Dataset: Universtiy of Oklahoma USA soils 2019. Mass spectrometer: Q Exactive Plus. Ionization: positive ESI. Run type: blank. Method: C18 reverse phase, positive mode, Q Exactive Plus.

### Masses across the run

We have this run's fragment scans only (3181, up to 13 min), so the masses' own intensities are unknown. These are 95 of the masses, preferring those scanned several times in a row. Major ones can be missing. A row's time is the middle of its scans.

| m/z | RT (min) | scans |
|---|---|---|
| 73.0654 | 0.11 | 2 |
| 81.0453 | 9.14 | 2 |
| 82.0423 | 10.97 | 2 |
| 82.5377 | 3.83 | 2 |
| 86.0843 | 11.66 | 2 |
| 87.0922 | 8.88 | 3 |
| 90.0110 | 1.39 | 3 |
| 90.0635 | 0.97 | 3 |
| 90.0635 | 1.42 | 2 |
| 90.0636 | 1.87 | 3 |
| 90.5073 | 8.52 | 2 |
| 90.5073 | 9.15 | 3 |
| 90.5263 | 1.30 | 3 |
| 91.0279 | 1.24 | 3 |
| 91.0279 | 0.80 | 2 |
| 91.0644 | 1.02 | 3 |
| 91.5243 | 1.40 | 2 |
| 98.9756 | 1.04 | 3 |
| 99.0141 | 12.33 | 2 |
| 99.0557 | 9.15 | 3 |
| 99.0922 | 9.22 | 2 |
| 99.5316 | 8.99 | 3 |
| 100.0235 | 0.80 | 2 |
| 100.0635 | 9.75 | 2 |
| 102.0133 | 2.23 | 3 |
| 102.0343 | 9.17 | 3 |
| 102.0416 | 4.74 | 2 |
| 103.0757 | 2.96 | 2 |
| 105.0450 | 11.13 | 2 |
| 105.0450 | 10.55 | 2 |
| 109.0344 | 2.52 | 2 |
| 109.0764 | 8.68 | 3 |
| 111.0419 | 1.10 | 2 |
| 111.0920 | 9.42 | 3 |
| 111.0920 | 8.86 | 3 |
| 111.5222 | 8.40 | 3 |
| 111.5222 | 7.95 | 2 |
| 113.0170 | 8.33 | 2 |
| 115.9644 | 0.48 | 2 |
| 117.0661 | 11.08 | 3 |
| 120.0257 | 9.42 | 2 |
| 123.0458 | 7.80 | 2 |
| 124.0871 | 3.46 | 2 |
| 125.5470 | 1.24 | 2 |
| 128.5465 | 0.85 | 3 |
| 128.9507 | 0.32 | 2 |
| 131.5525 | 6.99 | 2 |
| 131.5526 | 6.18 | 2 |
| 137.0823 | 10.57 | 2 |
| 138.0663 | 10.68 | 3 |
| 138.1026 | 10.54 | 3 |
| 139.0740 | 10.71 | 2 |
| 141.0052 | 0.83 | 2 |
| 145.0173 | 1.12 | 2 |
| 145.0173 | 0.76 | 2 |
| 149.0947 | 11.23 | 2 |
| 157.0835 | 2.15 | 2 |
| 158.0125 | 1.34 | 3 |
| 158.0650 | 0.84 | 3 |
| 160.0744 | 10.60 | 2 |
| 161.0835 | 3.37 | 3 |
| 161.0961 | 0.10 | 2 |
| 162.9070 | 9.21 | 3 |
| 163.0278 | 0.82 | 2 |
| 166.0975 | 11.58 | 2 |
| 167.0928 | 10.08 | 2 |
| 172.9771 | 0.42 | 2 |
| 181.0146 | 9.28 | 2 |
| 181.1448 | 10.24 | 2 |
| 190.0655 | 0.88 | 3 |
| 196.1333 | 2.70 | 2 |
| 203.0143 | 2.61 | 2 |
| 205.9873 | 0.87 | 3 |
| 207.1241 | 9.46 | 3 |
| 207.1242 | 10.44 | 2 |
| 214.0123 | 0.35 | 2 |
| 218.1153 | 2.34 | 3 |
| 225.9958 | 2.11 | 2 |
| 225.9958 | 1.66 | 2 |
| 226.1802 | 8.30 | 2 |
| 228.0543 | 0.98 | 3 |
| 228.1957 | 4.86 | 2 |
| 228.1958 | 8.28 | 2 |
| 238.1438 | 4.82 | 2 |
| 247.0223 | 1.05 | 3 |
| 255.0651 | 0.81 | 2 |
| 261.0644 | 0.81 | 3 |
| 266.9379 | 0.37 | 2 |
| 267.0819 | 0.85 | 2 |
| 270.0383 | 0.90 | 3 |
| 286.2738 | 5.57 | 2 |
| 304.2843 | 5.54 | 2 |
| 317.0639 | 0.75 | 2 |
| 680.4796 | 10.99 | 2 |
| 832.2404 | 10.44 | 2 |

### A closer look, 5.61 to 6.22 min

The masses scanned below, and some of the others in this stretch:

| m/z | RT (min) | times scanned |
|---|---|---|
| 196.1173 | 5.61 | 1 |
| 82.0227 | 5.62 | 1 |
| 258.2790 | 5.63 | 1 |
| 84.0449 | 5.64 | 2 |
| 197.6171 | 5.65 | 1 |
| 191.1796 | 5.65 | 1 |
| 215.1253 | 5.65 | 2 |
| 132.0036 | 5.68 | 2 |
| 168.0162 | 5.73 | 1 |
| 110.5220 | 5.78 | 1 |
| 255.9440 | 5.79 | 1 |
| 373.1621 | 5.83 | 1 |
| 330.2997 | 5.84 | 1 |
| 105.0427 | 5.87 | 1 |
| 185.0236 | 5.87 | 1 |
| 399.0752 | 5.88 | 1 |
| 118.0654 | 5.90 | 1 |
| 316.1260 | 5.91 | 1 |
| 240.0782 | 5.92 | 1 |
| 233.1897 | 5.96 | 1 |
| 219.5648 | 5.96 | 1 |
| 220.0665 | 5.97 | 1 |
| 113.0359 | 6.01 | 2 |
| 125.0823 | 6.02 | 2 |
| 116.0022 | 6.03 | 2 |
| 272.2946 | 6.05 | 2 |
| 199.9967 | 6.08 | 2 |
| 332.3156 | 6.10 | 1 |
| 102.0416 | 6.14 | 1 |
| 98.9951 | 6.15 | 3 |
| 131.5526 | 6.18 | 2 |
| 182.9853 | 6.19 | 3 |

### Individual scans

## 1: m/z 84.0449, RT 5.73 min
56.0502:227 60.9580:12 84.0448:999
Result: Ion C4H6NO+, likely [M+H]+ of C4H5NO; structure open. A better scan would help confirm this.
Assigned peaks: 56.0502 = C3H6N+ (loss of CO); 84.0448 = C4H6NO+ precursor

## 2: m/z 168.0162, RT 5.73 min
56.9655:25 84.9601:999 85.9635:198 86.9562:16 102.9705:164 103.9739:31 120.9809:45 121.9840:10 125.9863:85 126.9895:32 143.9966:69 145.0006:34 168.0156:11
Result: Reads as inorganic or metal-containing ion.

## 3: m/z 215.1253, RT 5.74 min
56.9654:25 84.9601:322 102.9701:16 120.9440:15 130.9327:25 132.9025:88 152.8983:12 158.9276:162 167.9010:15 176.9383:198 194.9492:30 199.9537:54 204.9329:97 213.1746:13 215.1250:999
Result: Reads as inorganic or metal-containing ion.

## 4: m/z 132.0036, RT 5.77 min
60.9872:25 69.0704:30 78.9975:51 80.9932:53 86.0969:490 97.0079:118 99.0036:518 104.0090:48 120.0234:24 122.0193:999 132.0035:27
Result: Reads as magnesium adduct ion (MgC4H5O2Na+).

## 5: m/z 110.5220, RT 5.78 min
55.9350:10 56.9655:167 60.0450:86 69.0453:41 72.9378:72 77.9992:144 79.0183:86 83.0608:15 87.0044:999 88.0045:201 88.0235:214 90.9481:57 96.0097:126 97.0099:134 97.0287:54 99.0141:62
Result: Unassigned.

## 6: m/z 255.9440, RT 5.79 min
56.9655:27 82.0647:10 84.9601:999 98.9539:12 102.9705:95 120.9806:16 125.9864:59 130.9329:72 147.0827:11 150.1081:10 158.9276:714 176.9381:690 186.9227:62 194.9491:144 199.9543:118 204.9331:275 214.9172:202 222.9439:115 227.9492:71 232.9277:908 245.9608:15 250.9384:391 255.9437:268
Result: Reads as inorganic or metal-containing ion.

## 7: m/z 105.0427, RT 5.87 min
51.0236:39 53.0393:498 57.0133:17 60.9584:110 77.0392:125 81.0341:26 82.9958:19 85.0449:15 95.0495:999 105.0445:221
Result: By mass alone: 53.0393 C4H5+.

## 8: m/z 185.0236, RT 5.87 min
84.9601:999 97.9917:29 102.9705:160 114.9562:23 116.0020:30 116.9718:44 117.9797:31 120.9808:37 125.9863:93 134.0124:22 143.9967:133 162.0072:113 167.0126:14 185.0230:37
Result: Reads as calcium adduct ion (CaC5H9N2O3+).

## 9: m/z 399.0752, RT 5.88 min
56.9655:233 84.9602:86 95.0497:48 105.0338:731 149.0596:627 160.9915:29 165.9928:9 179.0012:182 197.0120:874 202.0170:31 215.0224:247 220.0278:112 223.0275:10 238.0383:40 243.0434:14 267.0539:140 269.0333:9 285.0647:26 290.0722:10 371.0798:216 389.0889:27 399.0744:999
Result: Precursor loses CO to 371.0798. By mass alone: 95.0497 C6H7O+.

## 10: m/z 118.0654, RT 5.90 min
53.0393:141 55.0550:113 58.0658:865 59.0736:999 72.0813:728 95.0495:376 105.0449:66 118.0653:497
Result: Composition C8H8N+; not identified further.

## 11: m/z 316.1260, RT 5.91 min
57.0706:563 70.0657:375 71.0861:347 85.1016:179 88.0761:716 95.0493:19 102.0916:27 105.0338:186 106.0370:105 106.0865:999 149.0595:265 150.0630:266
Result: By mass alone: 106.0865 C4H12NO2+, 88.0761 C4H10NO+, 85.1016 C6H13+, 71.0861 C5H11+, 70.0657 C4H8N+, 57.0706 C4H9+.

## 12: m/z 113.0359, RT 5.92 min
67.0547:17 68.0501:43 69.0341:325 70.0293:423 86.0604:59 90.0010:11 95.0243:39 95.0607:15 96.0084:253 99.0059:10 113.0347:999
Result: [M+H]+ of C4H4N2O2; best candidate, uncertain: Uracil, O=c1cc[nH]c(=O)[nH]1.
Assigned peaks: 70.0293 = C3H4NO+ (loss of HNCO); 95.0243 = C4H3N2O+ (loss of H2O); 96.0084 = C4H2NO2+ (loss of NH3); 113.0347 = C4H5N2O2+ precursor
Structure candidates for C4H4N2O2 [M+H]+, most likely first: Uracil, O=c1cc[nH]c(=O)[nH]1, p=0.52; not listed, p=0.48

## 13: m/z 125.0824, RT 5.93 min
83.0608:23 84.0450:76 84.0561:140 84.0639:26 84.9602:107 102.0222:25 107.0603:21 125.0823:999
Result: By mass alone: 84.0450 C4H6NO+, 83.0608 C4H7N2+.

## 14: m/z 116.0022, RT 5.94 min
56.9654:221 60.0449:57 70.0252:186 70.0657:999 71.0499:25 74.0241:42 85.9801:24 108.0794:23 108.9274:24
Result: Not annotated.

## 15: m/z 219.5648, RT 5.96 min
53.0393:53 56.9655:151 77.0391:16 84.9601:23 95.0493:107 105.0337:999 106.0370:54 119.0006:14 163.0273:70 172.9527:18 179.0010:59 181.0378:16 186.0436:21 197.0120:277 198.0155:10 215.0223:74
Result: Unknown.

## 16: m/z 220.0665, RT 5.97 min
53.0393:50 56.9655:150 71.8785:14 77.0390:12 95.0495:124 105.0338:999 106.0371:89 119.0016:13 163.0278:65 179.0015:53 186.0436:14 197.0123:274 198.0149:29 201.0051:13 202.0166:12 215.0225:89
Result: By mass alone: 53.0393 C4H5+.

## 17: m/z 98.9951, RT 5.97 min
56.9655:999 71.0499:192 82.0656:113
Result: Reads as inorganic or metal-containing ion. A better scan would help confirm this.

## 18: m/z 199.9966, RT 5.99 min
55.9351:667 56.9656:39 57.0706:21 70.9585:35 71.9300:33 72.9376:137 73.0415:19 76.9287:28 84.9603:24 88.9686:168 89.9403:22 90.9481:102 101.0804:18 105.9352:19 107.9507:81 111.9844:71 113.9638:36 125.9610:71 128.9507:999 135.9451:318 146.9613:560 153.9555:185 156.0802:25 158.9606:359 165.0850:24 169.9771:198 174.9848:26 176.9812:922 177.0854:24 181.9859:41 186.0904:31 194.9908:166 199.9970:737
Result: Reads as inorganic or metal-containing ion.

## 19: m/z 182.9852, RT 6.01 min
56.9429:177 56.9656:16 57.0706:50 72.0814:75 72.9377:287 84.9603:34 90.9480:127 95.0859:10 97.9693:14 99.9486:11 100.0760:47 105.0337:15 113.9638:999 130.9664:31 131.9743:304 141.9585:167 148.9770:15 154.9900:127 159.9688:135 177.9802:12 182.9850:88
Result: Reads as inorganic or metal-containing ion.

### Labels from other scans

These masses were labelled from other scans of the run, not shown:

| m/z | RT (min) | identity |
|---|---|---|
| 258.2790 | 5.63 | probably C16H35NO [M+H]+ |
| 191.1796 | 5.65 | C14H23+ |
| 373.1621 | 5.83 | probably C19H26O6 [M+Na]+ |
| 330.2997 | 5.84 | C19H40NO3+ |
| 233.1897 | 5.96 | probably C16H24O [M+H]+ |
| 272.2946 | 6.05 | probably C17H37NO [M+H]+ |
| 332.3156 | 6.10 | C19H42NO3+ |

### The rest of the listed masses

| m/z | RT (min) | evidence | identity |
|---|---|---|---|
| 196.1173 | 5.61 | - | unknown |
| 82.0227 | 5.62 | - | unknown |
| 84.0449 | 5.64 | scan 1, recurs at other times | probably C4H5NO [M+H]+ (perhaps background, or a peak's tail) |
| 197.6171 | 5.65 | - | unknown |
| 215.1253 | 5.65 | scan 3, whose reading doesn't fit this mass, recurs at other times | unknown (perhaps background, or a peak's tail) |
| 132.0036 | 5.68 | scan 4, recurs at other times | probably a magnesium adduct ion (perhaps background, or a peak's tail) |
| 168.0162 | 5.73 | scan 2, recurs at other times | probably an inorganic or metal-containing ion (perhaps background, or a peak's tail) |
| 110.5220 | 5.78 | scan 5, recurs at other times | unknown (perhaps background, or a peak's tail) |
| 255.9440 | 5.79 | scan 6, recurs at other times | probably an inorganic or metal-containing ion (perhaps background, or a peak's tail) |
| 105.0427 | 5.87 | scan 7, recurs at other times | unknown (perhaps background, or a peak's tail) |
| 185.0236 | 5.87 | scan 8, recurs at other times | probably a calcium adduct ion (perhaps background, or a peak's tail) |
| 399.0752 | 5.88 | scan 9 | unknown |
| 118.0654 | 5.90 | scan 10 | probably C8H8N+ |
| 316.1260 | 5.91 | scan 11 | unknown |
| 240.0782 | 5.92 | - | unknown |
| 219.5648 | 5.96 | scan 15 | unknown |
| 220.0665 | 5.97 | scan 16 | unknown |
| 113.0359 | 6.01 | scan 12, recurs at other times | tentatively Uracil, C4H4N2O2 [M+H]+ (perhaps background, or a peak's tail) |
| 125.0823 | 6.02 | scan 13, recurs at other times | unknown (perhaps background, or a peak's tail) |
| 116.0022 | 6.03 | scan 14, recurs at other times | unknown (perhaps background, or a peak's tail) |
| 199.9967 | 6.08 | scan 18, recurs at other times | probably an inorganic or metal-containing ion (perhaps background, or a peak's tail) |
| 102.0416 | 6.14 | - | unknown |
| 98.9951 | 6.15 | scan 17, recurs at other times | probably an inorganic or metal-containing ion (perhaps background, or a peak's tail) |
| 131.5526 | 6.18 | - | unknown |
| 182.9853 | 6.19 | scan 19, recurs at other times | probably an inorganic or metal-containing ion (perhaps background, or a peak's tail) |